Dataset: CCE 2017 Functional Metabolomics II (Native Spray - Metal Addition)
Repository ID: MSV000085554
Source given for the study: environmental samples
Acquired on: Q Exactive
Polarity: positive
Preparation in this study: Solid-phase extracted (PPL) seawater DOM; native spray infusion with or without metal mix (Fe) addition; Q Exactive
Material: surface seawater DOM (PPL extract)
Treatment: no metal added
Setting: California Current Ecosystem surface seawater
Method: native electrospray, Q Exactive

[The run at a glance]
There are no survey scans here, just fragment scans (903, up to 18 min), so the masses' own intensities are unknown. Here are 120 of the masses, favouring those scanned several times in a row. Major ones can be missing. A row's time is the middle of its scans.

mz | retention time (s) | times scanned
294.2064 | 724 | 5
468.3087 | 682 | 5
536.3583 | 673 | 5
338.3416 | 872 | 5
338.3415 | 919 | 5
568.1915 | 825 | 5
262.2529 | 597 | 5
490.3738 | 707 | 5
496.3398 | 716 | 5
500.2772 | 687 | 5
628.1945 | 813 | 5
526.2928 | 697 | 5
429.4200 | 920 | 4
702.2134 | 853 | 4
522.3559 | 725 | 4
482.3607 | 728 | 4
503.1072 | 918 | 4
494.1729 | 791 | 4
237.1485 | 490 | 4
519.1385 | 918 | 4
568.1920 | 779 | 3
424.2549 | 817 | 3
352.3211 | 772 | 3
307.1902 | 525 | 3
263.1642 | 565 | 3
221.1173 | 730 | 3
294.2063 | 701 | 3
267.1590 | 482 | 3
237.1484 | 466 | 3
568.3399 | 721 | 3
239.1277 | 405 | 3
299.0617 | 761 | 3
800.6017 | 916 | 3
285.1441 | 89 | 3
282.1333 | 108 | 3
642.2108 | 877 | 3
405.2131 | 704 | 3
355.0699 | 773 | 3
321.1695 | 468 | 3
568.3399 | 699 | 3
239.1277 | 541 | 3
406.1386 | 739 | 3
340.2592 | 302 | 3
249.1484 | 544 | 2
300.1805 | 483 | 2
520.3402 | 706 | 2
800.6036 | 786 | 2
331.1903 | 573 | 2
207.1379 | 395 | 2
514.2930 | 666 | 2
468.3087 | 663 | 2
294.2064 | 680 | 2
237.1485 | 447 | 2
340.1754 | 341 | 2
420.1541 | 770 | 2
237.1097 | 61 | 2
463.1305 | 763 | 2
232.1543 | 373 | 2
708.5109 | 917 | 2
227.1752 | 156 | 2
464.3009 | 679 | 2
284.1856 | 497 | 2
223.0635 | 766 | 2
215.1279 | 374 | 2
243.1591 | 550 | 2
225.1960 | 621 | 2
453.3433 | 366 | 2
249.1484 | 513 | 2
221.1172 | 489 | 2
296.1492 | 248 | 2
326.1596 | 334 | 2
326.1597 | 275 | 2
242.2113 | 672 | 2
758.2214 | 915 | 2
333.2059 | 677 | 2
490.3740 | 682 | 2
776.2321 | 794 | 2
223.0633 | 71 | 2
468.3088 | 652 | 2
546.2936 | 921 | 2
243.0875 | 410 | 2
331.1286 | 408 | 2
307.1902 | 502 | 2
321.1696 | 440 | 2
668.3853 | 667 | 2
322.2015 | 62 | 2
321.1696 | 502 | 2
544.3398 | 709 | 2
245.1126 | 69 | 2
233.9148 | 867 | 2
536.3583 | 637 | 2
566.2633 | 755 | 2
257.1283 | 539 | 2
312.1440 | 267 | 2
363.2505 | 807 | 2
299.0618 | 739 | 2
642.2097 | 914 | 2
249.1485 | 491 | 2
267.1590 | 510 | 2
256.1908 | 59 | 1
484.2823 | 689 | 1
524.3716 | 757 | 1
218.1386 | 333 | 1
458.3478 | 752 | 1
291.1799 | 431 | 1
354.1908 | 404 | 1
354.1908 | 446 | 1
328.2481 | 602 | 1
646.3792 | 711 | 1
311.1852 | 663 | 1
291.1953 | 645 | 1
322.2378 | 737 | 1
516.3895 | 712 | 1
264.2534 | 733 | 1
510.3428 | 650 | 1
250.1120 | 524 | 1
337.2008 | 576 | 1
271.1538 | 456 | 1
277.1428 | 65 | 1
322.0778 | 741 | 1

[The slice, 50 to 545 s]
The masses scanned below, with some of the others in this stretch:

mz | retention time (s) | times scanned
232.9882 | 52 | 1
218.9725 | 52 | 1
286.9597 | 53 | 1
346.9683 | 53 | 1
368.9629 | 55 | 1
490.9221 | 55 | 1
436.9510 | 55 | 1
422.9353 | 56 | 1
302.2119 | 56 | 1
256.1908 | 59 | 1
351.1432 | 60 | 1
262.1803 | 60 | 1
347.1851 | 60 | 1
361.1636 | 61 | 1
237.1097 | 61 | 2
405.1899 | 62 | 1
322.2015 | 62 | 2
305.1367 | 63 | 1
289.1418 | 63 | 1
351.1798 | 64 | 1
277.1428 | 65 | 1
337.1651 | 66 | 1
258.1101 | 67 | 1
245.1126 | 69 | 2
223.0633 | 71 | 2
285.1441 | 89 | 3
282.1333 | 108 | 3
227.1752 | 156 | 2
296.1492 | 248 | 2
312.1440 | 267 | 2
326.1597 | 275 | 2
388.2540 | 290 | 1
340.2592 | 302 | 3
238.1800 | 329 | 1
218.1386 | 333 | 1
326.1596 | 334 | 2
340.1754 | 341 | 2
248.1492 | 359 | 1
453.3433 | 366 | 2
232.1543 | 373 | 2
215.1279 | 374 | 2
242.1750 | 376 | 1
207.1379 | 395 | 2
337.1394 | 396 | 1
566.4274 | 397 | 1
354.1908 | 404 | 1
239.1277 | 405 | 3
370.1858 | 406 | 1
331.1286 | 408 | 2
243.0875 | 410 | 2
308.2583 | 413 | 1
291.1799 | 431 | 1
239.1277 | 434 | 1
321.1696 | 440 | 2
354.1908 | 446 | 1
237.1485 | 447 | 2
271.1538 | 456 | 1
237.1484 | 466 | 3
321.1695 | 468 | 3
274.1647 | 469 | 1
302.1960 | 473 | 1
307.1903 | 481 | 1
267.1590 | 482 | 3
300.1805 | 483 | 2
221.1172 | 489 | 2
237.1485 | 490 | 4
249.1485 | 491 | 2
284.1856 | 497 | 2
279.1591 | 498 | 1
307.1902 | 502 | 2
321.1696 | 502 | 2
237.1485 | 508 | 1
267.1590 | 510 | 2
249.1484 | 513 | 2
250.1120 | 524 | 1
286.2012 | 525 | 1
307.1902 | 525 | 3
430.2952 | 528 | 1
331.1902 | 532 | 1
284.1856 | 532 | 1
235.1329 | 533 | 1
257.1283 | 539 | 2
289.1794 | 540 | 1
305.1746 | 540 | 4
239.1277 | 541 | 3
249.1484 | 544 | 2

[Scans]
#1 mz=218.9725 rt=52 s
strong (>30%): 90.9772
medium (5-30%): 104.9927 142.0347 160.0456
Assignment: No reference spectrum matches. Tentative formulas, best first: C3H8O7PS+ 0.09.

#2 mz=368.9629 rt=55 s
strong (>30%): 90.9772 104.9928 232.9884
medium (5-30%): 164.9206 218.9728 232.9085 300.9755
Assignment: Reads as inorganic or metal-containing ion. Confidence 0.80.

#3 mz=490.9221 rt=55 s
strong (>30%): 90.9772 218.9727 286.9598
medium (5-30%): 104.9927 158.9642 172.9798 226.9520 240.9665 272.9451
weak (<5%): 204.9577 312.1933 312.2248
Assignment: Reads as inorganic or metal-containing ion. Confidence 0.80.

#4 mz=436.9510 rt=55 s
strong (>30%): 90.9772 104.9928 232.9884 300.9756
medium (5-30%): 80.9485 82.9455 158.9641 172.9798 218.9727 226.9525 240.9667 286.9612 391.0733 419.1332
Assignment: Reads as inorganic or metal-containing ion. Confidence 0.80.

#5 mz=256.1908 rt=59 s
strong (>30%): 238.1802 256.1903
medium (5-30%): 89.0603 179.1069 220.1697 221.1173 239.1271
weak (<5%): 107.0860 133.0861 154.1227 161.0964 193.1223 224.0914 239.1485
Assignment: Best ion formula, uncertain: C14H26NO3+. Confidence 0.67.
Peaks: 107.0860 C8H11+ (loss of C6H15NO3); 154.1227 C9H16NO+ (loss of C5H10O2); 161.0964 C11H13O+; 179.1069 C11H15O2+; 193.1223 C12H17O2+; 220.1697 C14H22NO+ (loss of 2 H2O); 238.1802 C14H24NO2+ (loss of H2O); 256.1903 C14H26NO3+ (precursor)

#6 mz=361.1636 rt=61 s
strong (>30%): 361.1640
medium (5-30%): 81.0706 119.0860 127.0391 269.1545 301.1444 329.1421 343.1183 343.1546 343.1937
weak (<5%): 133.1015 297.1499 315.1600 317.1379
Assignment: Best ion formula, uncertain: C20H25O6+. Confidence 0.55.
Peaks: 81.0706 C6H9+; 119.0860 C9H11+; 127.0391 C6H7O3+; 133.1015 C10H13+; 269.1545 C18H21O2+ (loss of C2H4O4); 297.1499 C19H21O3+ (loss of CH2O2 + H2O); 301.1444 C18H21O4+ (loss of C2H4O2); 315.1600 C19H23O4+ (loss of CH2O2); 343.1546 C20H23O5+ (loss of H2O); 361.1640 C20H25O6+ (precursor)

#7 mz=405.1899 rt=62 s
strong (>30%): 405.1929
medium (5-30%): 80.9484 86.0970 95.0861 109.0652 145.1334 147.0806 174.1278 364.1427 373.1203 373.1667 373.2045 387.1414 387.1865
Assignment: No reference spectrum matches. Formula: undetermined. Low-mass fragments fit 174.1278 C12H16N+, 109.0652 C7H9O+, 95.0861 C7H11+, 86.0970 C5H12N+.

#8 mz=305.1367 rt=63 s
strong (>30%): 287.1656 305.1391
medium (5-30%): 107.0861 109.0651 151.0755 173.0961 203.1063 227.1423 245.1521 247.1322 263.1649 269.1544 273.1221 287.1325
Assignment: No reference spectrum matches. Formula: undetermined. Neutral losses: C5H8O4 to 173.0961. Low-mass fragments fit 109.0651 C7H9O+, 107.0861 C8H11+.

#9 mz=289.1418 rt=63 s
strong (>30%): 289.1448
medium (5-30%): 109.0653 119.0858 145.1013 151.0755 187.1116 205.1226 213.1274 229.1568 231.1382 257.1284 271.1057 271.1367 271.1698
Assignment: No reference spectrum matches. Formula: undetermined. Low-mass fragments fit 145.1013 C11H13+, 119.0858 C9H11+, 109.0653 C7H9O+.

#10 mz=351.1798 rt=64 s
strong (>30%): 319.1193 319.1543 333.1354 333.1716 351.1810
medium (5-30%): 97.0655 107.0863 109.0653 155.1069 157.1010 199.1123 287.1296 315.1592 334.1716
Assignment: Best ion formula, uncertain: C19H27O6+. Confidence 0.85.
Peaks: 97.0655 C6H9O+; 107.0863 C8H11+; 109.0653 C7H9O+; 155.1069 C9H15O2+ (loss of C10H12O4); 157.1010 C12H13+ (loss of C7H14O6); 199.1123 C14H15O+ (loss of C5H12O5); 287.1296 C17H19O4+; 315.1592 C19H23O4+ (loss of 2 H2O); 319.1543 C18H23O5+ (loss of CH4O); 333.1716 C19H25O5+ (loss of H2O); 351.1810 C19H27O6+ (precursor)
Possible structures for C19H26O6 [M+H]+ (probability): C=C1C(=O)OC2CC(C)C3C(O)CC(=O)C3(C)C(OC(=O)C(C)C)C12 0.05; C=C(C)C(=O)OC1C(O)C2OC3C=C(C)CCC3(CO)C1(C)C21CO1 0.04; eurycomalide A, CC1CC(O)C(O)C2(C)C1=CC(=O)C1(C)C3C(=O)OC(C3C)C(O)C21 0.04; other 0.87

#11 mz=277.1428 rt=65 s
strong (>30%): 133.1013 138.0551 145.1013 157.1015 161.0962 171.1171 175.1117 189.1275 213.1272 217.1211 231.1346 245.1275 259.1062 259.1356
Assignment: Best ion formula, uncertain: C16H21O4+. Confidence 0.80.
Peaks: 133.1013 C10H13+ (loss of C6H8O4); 145.1013 C11H13+ (loss of C5H8O4); 157.1015 C12H13+ (loss of C4H8O4); 161.0962 C11H13O+ (loss of C5H8O3); 171.1171 C13H15+ (loss of C3H6O4); 175.1117 C12H15O+ (loss of C4H6O3); 189.1275 C13H17O+ (loss of C3H4O3); 213.1272 C15H17O+ (loss of CH2O2 + H2O)

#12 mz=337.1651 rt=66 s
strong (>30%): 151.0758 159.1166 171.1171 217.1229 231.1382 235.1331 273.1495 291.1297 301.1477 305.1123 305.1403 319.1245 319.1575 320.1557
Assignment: The ion is C18H25O6+. Confidence 1.00.
Peaks: 151.0758 C9H11O2+ (loss of C9H14O4); 159.1166 C12H15+ (loss of C6H10O6); 171.1171 C13H15+ (loss of C5H10O6); 217.1229 C14H17O2+ (loss of C4H8O4); 231.1382 C15H19O2+ (loss of C3H6O4); 235.1331 C14H19O3+ (loss of C4H6O3); 273.1495 C17H21O3+ (loss of CH2O2 + H2O); 305.1403 C17H21O5+ (loss of CH4O)

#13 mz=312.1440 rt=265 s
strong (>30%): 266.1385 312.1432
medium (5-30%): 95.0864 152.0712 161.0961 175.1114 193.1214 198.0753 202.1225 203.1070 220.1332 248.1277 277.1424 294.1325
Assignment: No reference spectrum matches. Formula: undetermined. Neutral losses: CH2O2 to 266.1385, CH2O2 + H2O to 248.1277. Low-mass fragments fit 152.0712 C8H10NO2+, 95.0864 C7H11+.

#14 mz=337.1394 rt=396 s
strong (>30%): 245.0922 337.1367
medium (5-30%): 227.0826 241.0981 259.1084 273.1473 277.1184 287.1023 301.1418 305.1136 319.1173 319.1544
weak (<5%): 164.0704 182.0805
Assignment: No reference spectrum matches. Tentative formulas, best first: C16H21N2O6+ 0.39. Neutral losses: CH4O to 305.1136.

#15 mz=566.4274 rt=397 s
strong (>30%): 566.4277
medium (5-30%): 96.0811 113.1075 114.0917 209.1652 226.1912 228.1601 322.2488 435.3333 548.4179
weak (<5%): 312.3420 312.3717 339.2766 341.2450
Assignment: Tentatively O=C1CCCCCNC(=O)CCCCCNC(=O)CCCCCNC(=O)CCCCCNC(=O)CCCCCN1 (C30H55N5O5, [M+H]+). Confidence 0.57.
Peaks: 96.0811 C6H10N+; 113.1075 C6H13N2+; 114.0917 C6H12NO+; 209.1652 C12H21N2O+; 228.1601 C12H22NO3+; 322.2488 C18H32N3O2+; 339.2766 C18H35N4O2+; 341.2450 C18H33N2O4+; 435.3333 C24H43N4O3+ (loss of C6H13NO2); 548.4179 C30H54N5O4+ (loss of H2O); 566.4277 C30H56N5O5+ (precursor)
Possible structures for C30H55N5O5 [M+H]+ (probability): O=C1CCCCCNC(=O)CCCCCNC(=O)CCCCCNC(=O)CCCCCNC(=O)CCCCCN1 0.57; other 0.43

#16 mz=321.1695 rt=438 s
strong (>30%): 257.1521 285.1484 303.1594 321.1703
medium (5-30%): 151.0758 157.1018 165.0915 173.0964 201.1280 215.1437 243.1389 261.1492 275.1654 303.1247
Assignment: Ion C18H25O5+, likely [M+H]+ of C18H24O5; structure open. Confidence 0.70.
Peaks: 151.0758 C9H11O2+ (loss of C9H14O3); 157.1018 C12H13+ (loss of C6H12O5); 165.0915 C10H13O2+ (loss of C8H12O3); 173.0964 C12H13O+ (loss of C6H12O4); 201.1280 C14H17O+ (loss of C4H8O4); 215.1437 C15H19O+ (loss of C3H6O4); 243.1389 C16H19O2+ (loss of C2H6O3); 261.1492 C16H21O3+ (loss of C2H4O2); 275.1654 C17H23O3+ (loss of CH2O2); 303.1594 C18H23O4+ (loss of H2O); 321.1703 C18H25O5+ (precursor)

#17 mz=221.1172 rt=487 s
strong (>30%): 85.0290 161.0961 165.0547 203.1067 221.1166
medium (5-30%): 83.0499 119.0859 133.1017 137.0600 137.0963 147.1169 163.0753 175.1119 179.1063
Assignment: The ion is C13H17O3+. Confidence 1.00.
Peaks: 83.0499 C5H7O+ (loss of C8H10O2); 85.0290 C4H5O2+ (loss of C9H12O); 119.0859 C9H11+ (loss of C4H6O3); 133.1017 C10H13+ (loss of C3H4O3); 137.0600 C8H9O2+ (loss of C5H8O); 137.0963 C9H13O+ (loss of C4H4O2); 147.1169 C11H15+ (loss of C2H2O3); 161.0961 C11H13O+ (loss of C2H4O2); 163.0753 C10H11O2+ (loss of C3H6O); 165.0547 C9H9O3+ (loss of C4H8); 175.1119 C12H15O+ (loss of CH2O2); 203.1067 C13H15O2+ (loss of H2O); 221.1166 C13H17O3+ (precursor)

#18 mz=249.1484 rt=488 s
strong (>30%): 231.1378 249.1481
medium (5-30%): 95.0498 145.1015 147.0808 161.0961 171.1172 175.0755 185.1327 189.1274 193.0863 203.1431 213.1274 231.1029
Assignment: Ion C15H21O3+, likely [M+H]+ of C15H20O3; structure open. Confidence 0.80. Likely class: Prenol lipids.
Peaks: 95.0498 C6H7O+ (loss of C9H14O2); 145.1015 C11H13+ (loss of C4H8O3); 147.0808 C10H11O+ (loss of C5H10O2); 161.0961 C11H13O+ (loss of C4H8O2); 171.1172 C13H15+ (loss of C2H6O3); 175.0755 C11H11O2+ (loss of C4H10O); 185.1327 C14H17+ (loss of CH2O2 + H2O); 189.1274 C13H17O+ (loss of C2H4O2); 193.0863 C11H13O3+ (loss of C4H8); 203.1431 C14H19O+ (loss of CH2O2); 213.1274 C15H17O+ (loss of 2 H2O); 231.1378 C15H19O2+ (loss of H2O); 249.1481 C15H21O3+ (precursor)

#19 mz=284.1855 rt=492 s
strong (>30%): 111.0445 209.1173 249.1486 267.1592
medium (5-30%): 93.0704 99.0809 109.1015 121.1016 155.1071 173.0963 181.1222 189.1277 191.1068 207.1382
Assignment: Ion C15H26NO4+, likely [M+NH4]+ of C15H22O4; structure open. Confidence 1.00.
Peaks: 93.0704 C7H9+ (loss of C8H17NO4); 99.0809 C6H11O+ (loss of C9H15NO3); 109.1015 C8H13+ (loss of C7H13NO4); 111.0445 C6H7O2+ (loss of C9H19NO2); 155.1071 C9H15O2+ (loss of C6H11NO2); 173.0963 C12H13O+; 181.1222 C11H17O2+ (loss of C4H9NO2); 189.1277 C13H17O+; 191.1068 C12H15O2+; 207.1382 C13H19O2+ (loss of C2H7NO2); 209.1173 C12H17O3+ (loss of C3H9NO); 249.1486 C15H21O3+ (loss of H2O + NH3); 267.1592 C15H23O4+ (loss of NH3)

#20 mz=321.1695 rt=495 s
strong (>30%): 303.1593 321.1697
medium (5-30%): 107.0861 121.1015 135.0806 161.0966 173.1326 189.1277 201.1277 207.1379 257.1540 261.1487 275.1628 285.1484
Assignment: The ion is C18H25O5+. Confidence 0.99.
Peaks: 107.0861 C8H11+; 135.0806 C9H11O+ (loss of C9H14O4); 161.0966 C11H13O+ (loss of C7H12O4); 173.1326 C13H17+ (loss of C5H8O5); 189.1277 C13H17O+ (loss of C5H8O4); 201.1277 C14H17O+ (loss of C4H8O4); 207.1379 C13H19O2+ (loss of C5H6O3); 257.1540 C17H21O2+ (loss of CH2O2 + H2O); 261.1487 C16H21O3+ (loss of C2H4O2); 285.1484 C18H21O3+ (loss of 2 H2O); 303.1593 C18H23O4+ (loss of H2O); 321.1697 C18H25O5+ (precursor)

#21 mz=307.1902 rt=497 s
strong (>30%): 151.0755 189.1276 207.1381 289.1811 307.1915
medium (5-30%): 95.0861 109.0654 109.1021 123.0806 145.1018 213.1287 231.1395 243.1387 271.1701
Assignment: The ion is C18H27O4+. Confidence 1.00.
Peaks: 95.0861 C7H11+; 109.0654 C7H9O+ (loss of C11H18O3); 109.1021 C8H13+ (loss of C10H14O4); 123.0806 C8H11O+ (loss of C10H16O3); 145.1018 C11H13+ (loss of C7H14O4); 151.0755 C9H11O2+ (loss of C9H16O2); 189.1276 C13H17O+ (loss of C5H10O3); 207.1381 C13H19O2+ (loss of C5H8O2); 213.1287 C15H17O+; 231.1395 C15H19O2+ (loss of C3H8O2); 243.1387 C16H19O2+; 271.1701 C18H23O2+ (loss of 2 H2O); 289.1811 C18H25O3+ (loss of H2O); 307.1915 C18H27O4+ (precursor)

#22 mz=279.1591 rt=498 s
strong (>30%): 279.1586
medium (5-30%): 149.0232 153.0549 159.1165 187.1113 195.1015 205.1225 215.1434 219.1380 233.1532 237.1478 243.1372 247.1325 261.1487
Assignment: The ion is C16H23O4+. Confidence 1.00.
Peaks: 149.0232 C8H5O3+ (loss of C8H18O); 153.0549 C8H9O3+ (loss of C8H14O); 159.1165 C12H15+ (loss of C4H8O4); 195.1015 C11H15O3+ (loss of C5H8O); 205.1225 C13H17O2+ (loss of C3H6O2); 215.1434 C15H19O+ (loss of CH2O2 + H2O); 219.1380 C14H19O2+ (loss of C2H4O2); 261.1487 C16H21O3+ (loss of H2O); 279.1586 C16H23O4+ (precursor)

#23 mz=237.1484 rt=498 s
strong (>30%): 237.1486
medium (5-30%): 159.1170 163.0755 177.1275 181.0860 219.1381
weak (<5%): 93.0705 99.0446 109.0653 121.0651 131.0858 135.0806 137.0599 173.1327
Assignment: The ion is C14H21O3+. Confidence 1.00.
Peaks: 93.0705 C7H9+ (loss of C7H12O3); 99.0446 C5H7O2+ (loss of C9H14O); 109.0653 C7H9O+ (loss of C7H12O2); 121.0651 C8H9O+ (loss of C6H12O2); 131.0858 C10H11+ (loss of C4H10O3); 135.0806 C9H11O+ (loss of C5H10O2); 137.0599 C8H9O2+ (loss of C6H12O); 159.1170 C12H15+ (loss of C2H6O3); 163.0755 C10H11O2+ (loss of C4H10O); 173.1327 C13H17+ (loss of CH2O2 + H2O); 177.1275 C12H17O+ (loss of C2H4O2); 181.0860 C10H13O3+ (loss of C4H8); 219.1381 C14H19O2+ (loss of H2O); 237.1486 C14H21O3+ (precursor)

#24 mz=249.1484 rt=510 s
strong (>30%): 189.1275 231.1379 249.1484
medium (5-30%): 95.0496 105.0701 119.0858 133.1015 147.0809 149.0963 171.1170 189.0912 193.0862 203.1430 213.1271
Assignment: The ion is C15H21O3+. Confidence 1.00. Likely class: Prenol lipids.
Peaks: 95.0496 C6H7O+ (loss of C9H14O2); 105.0701 C8H9+ (loss of C7H12O3); 119.0858 C9H11+ (loss of C6H10O3); 133.1015 C10H13+ (loss of C5H8O3); 147.0809 C10H11O+ (loss of C5H10O2); 149.0963 C10H13O+ (loss of C5H8O2); 171.1170 C13H15+ (loss of C2H6O3); 189.0912 C12H13O2+ (loss of C3H8O); 189.1275 C13H17O+ (loss of C2H4O2); 193.0862 C11H13O3+ (loss of C4H8); 203.1430 C14H19O+ (loss of CH2O2); 231.1379 C15H19O2+ (loss of H2O); 249.1484 C15H21O3+ (precursor)

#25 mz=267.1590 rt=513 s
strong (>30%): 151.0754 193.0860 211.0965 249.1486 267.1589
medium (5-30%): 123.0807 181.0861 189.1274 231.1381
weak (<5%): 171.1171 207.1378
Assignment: The ion is C15H23O4+. Confidence 1.00.
Peaks: 123.0807 C8H11O+ (loss of C7H12O3); 151.0754 C9H11O2+ (loss of C6H12O2); 171.1171 C13H15+; 181.0861 C10H13O3+ (loss of C5H10O); 189.1274 C13H17O+ (loss of C2H6O3); 193.0860 C11H13O3+ (loss of C4H10O); 207.1378 C13H19O2+ (loss of C2H4O2); 211.0965 C11H15O4+ (loss of C4H8); 231.1381 C15H19O2+ (loss of 2 H2O); 249.1486 C15H21O3+ (loss of H2O); 267.1589 C15H23O4+ (precursor)

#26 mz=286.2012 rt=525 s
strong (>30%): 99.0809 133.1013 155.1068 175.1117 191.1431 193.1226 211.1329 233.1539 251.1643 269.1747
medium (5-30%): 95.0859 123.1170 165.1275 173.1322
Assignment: The ion is C15H28NO4+. Confidence 1.00.
Peaks: 95.0859 C7H11+ (loss of C8H17NO4); 99.0809 C6H11O+ (loss of C9H17NO3); 123.1170 C9H15+ (loss of C6H13NO4); 133.1013 C10H13+; 155.1068 C9H15O2+ (loss of C6H13NO2); 165.1275 C11H17O+ (loss of C4H11NO3); 173.1322 C13H17+; 175.1117 C12H15O+; 191.1431 C13H19O+; 193.1226 C12H17O2+; 211.1329 C12H19O3+ (loss of C3H9NO); 233.1539 C15H21O2+ (loss of 2 H2O + NH3); 251.1643 C15H23O3+ (loss of H2O + NH3); 269.1747 C15H25O4+ (loss of NH3)

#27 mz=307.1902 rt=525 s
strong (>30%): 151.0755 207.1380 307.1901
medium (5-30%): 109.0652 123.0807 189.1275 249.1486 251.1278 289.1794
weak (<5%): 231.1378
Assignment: The ion is C18H27O4+. Confidence 0.97.
Peaks: 109.0652 C7H9O+ (loss of C11H18O3); 123.0807 C8H11O+ (loss of C10H16O3); 151.0755 C9H11O2+ (loss of C9H16O2); 189.1275 C13H17O+ (loss of C5H10O3); 207.1380 C13H19O2+ (loss of C5H8O2); 231.1378 C15H19O2+ (loss of C3H8O2); 249.1486 C15H21O3+ (loss of C3H6O); 251.1278 C14H19O4+ (loss of C4H8); 307.1901 C18H27O4+ (precursor)

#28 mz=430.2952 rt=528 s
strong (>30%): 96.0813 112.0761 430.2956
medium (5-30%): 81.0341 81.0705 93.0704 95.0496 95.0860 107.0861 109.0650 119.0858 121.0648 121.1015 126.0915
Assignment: The ion is C26H40NO4+. Confidence 1.00.
Peaks: 81.0341 C5H5O+; 81.0705 C6H9+; 93.0704 C7H9+; 95.0496 C6H7O+; 95.0860 C7H11+; 96.0813 C6H10N+; 107.0861 C8H11+; 109.0650 C7H9O+; 112.0761 C6H10NO+; 119.0858 C9H11+; 121.0648 C8H9O+; 126.0915 C7H12NO+; 430.2956 C26H40NO4+ (precursor)

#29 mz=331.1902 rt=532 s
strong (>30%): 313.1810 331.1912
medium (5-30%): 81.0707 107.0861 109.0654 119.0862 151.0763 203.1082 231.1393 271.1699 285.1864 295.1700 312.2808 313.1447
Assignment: The ion is C20H27O4+. Confidence 0.99.
Peaks: 81.0707 C6H9+; 107.0861 C8H11+; 109.0654 C7H9O+; 119.0862 C9H11+; 151.0763 C9H11O2+ (loss of C11H16O2); 203.1082 C13H15O2+ (loss of C7H12O2); 231.1393 C15H19O2+ (loss of C5H8O2); 271.1699 C18H23O2+ (loss of C2H4O2); 285.1864 C19H25O2+ (loss of CH2O2); 295.1700 C20H23O2+ (loss of 2 H2O); 313.1810 C20H25O3+ (loss of H2O); 331.1912 C20H27O4+ (precursor)

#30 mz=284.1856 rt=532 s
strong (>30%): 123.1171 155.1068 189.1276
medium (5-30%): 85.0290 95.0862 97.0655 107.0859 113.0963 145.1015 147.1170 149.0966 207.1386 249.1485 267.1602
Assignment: The ion is C15H26NO4+. Confidence 1.00.
Peaks: 85.0290 C4H5O2+ (loss of C11H21NO2); 95.0862 C7H11+ (loss of C8H15NO4); 97.0655 C6H9O+ (loss of C9H17NO3); 107.0859 C8H11+ (loss of C7H15NO4); 113.0963 C7H13O+ (loss of C8H13NO3); 123.1171 C9H15+ (loss of C6H11NO4); 145.1015 C11H13+; 147.1170 C11H15+ (loss of C4H11NO4); 149.0966 C10H13O+ (loss of C5H13NO3); 155.1068 C9H15O2+ (loss of C6H11NO2); 189.1276 C13H17O+; 207.1386 C13H19O2+ (loss of C2H7NO2); 249.1485 C15H21O3+ (loss of H2O + NH3); 267.1602 C15H23O4+ (loss of NH3)

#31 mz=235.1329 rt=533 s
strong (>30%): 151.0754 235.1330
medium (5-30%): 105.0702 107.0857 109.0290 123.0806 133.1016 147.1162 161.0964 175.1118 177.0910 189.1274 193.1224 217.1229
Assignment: The ion is C14H19O3+. Confidence 1.00.
Peaks: 105.0702 C8H9+ (loss of C6H10O3); 107.0857 C8H11+ (loss of C6H8O3); 109.0290 C6H5O2+ (loss of C8H14O); 123.0806 C8H11O+ (loss of C6H8O2); 133.1016 C10H13+ (loss of C4H6O3); 151.0754 C9H11O2+ (loss of C5H8O); 161.0964 C11H13O+ (loss of C3H6O2); 175.1118 C12H15O+ (loss of C2H4O2); 177.0910 C11H13O2+ (loss of C3H6O); 189.1274 C13H17O+ (loss of CH2O2); 193.1224 C12H17O2+ (loss of C2H2O); 217.1229 C14H17O2+ (loss of H2O); 235.1330 C14H19O3+ (precursor)

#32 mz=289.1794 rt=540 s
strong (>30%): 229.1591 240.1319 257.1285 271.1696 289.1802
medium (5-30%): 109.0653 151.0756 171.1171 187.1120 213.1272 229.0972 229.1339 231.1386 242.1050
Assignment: The ion is C18H25O3+. Confidence 0.99.
Peaks: 109.0653 C7H9O+ (loss of C11H16O2); 151.0756 C9H11O2+ (loss of C9H14O); 171.1171 C13H15+ (loss of C5H10O3); 187.1120 C13H15O+ (loss of C5H10O2); 213.1272 C15H17O+ (loss of C3H8O2); 229.1591 C16H21O+ (loss of C2H4O2); 231.1386 C15H19O2+ (loss of C3H6O); 271.1696 C18H23O2+ (loss of H2O); 289.1802 C18H25O3+ (precursor)

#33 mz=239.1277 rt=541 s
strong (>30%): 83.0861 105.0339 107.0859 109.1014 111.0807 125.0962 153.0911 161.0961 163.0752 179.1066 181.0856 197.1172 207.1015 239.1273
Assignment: Ion C13H19O4+, likely [M+H]+ of C13H18O4; structure open. Confidence 0.98. Likely class: Benzene and substituted derivatives.
Peaks: 83.0861 C6H11+ (loss of C7H8O4); 105.0339 C7H5O+ (loss of C6H14O3); 107.0859 C8H11+ (loss of C5H8O4); 109.1014 C8H13+ (loss of C5H6O4); 111.0807 C7H11O+ (loss of C6H8O3); 125.0962 C8H13O+ (loss of C5H6O3); 153.0911 C9H13O2+ (loss of C4H6O2); 161.0961 C11H13O+ (loss of C2H6O3); 163.0752 C10H11O2+ (loss of C3H8O2); 179.1066 C11H15O2+ (loss of C2H4O2); 181.0856 C10H13O3+ (loss of C3H6O); 197.1172 C11H17O3+ (loss of C2H2O); 207.1015 C12H15O3+ (loss of CH4O); 239.1273 C13H19O4+ (precursor)

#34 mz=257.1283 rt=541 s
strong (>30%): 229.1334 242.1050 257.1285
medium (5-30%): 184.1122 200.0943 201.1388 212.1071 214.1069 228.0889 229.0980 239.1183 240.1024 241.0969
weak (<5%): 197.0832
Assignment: The ion is C15H17N2O2+. Confidence 1.00.
Peaks: 184.1122 C13H14N+ (loss of C2H3NO2); 200.0943 C12H12N2O+•; 201.1388 C13H17N2+ (loss of C2O2); 212.1071 C14H14NO+ (loss of CH3NO); 229.0980 C13H13N2O2+ (loss of C2H4); 229.1334 C14H17N2O+ (loss of CO); 239.1183 C15H15N2O+ (loss of H2O); 240.1024 C15H14NO2+ (loss of NH3); 242.1050 C14H14N2O2+•; 257.1285 C15H17N2O2+ (precursor)

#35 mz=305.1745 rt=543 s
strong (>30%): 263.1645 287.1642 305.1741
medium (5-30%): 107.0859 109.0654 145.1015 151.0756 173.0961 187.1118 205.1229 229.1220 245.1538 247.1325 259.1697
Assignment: Level 3: related to the [M+H-2H2O]+ ion of Dihydroartemisinin, CC1CCC2C(C)C(O)OC3OC4(C)CCC1C32OO4, with +C3H4O (+56.0262 Da). That gives C18H25O4+. The scaffold is a hypothesis.
Peaks: 107.0859 C8H11+ (loss of C10H14O4); 109.0654 C7H9O+ (loss of C11H16O3); 145.1015 C11H13+ (loss of C7H12O4); 151.0756 C9H11O2+ (loss of C9H14O2); 173.0961 C12H13O+ (loss of C6H12O3); 187.1118 C13H15O+ (loss of C5H10O3); 205.1229 C13H17O2+ (loss of C5H8O2); 245.1538 C16H21O2+ (loss of C2H4O2); 259.1697 C17H23O2+ (loss of CH2O2); 287.1642 C18H23O3+ (loss of H2O); 305.1741 C18H25O4+ (precursor)

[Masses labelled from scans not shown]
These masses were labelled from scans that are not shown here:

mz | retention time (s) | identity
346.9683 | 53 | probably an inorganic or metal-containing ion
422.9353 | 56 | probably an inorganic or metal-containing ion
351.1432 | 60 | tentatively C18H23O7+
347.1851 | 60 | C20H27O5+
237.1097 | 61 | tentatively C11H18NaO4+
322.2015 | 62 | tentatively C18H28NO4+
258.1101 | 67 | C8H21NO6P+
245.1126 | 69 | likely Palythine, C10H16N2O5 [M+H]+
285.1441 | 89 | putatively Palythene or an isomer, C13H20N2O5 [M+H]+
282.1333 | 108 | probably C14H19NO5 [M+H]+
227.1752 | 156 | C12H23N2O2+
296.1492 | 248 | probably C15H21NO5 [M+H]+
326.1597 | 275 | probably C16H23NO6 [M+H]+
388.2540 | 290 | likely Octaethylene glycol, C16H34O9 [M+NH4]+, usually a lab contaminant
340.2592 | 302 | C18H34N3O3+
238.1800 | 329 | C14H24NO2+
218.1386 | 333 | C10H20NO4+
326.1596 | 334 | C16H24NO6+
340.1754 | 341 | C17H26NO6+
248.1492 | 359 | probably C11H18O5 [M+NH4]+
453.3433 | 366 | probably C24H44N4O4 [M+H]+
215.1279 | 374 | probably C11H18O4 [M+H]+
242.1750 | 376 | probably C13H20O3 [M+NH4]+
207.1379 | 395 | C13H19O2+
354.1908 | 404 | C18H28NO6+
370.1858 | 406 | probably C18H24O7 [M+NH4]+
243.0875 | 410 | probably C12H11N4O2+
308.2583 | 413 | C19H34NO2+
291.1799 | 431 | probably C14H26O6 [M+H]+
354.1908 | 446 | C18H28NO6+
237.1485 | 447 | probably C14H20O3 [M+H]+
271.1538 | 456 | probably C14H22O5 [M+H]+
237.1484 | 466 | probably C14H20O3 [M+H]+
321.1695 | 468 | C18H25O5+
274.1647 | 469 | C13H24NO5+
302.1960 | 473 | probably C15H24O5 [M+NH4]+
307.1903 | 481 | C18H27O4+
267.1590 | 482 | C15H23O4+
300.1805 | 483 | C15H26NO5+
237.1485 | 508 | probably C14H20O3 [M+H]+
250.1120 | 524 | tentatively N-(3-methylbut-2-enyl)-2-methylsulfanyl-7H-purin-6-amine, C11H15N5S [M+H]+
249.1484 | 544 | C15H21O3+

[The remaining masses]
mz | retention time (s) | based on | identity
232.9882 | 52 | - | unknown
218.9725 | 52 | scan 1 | unknown
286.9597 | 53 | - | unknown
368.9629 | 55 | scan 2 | probably an inorganic or metal-containing ion
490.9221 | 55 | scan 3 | probably an inorganic or metal-containing ion
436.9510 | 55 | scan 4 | probably an inorganic or metal-containing ion
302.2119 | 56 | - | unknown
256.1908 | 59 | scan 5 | tentatively C14H26NO3+
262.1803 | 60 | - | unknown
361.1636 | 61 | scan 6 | tentatively C20H25O6+
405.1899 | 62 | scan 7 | unknown
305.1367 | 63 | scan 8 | unknown
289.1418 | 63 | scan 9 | unknown
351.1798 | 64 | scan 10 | tentatively C19H27O6+
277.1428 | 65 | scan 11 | tentatively C16H21O4+
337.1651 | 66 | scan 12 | C18H25O6+
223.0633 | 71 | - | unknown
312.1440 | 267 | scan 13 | unknown
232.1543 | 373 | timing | probably [M+NH4]+ of the molecule that gives 215.1279 (C11H18O4)
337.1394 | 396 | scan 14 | unknown
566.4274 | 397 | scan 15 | tentatively O=C1CCCCCNC(=O)CCCCCNC(=O)CCCCCNC(=O)CCCCCNC(=O)CCCCCN1, C30H55N5O5 [M+H]+, usually a lab contaminant
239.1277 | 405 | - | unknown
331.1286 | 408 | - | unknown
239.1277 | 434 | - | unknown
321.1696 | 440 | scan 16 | probably C18H24O5 [M+H]+
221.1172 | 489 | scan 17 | C13H17O3+
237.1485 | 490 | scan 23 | C14H21O3+
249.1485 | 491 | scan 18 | probably C15H20O3 [M+H]+
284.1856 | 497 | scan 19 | probably C15H22O4 [M+NH4]+
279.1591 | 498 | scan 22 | C16H23O4+
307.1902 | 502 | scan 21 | C18H27O4+
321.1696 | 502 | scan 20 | C18H25O5+
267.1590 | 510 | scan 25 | C15H23O4+
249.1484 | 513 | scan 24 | C15H21O3+
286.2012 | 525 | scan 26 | C15H28NO4+
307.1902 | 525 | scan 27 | C18H27O4+
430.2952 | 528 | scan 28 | C26H40NO4+
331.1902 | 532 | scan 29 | C20H27O4+
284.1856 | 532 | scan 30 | C15H26NO4+
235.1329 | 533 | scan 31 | C14H19O3+
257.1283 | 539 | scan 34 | C15H17N2O2+
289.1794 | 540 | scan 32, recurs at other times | C18H25O3+ (perhaps background, or a peak's tail)
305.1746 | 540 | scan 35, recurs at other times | C18H25O4+ (perhaps background, or a peak's tail)
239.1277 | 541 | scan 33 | probably C13H18O4 [M+H]+

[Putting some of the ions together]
- At 374 s, 2 masses probably come from one molecule, C11H18O4: 215.1279 [M+H]+ and 232.1543 [M+NH4]+.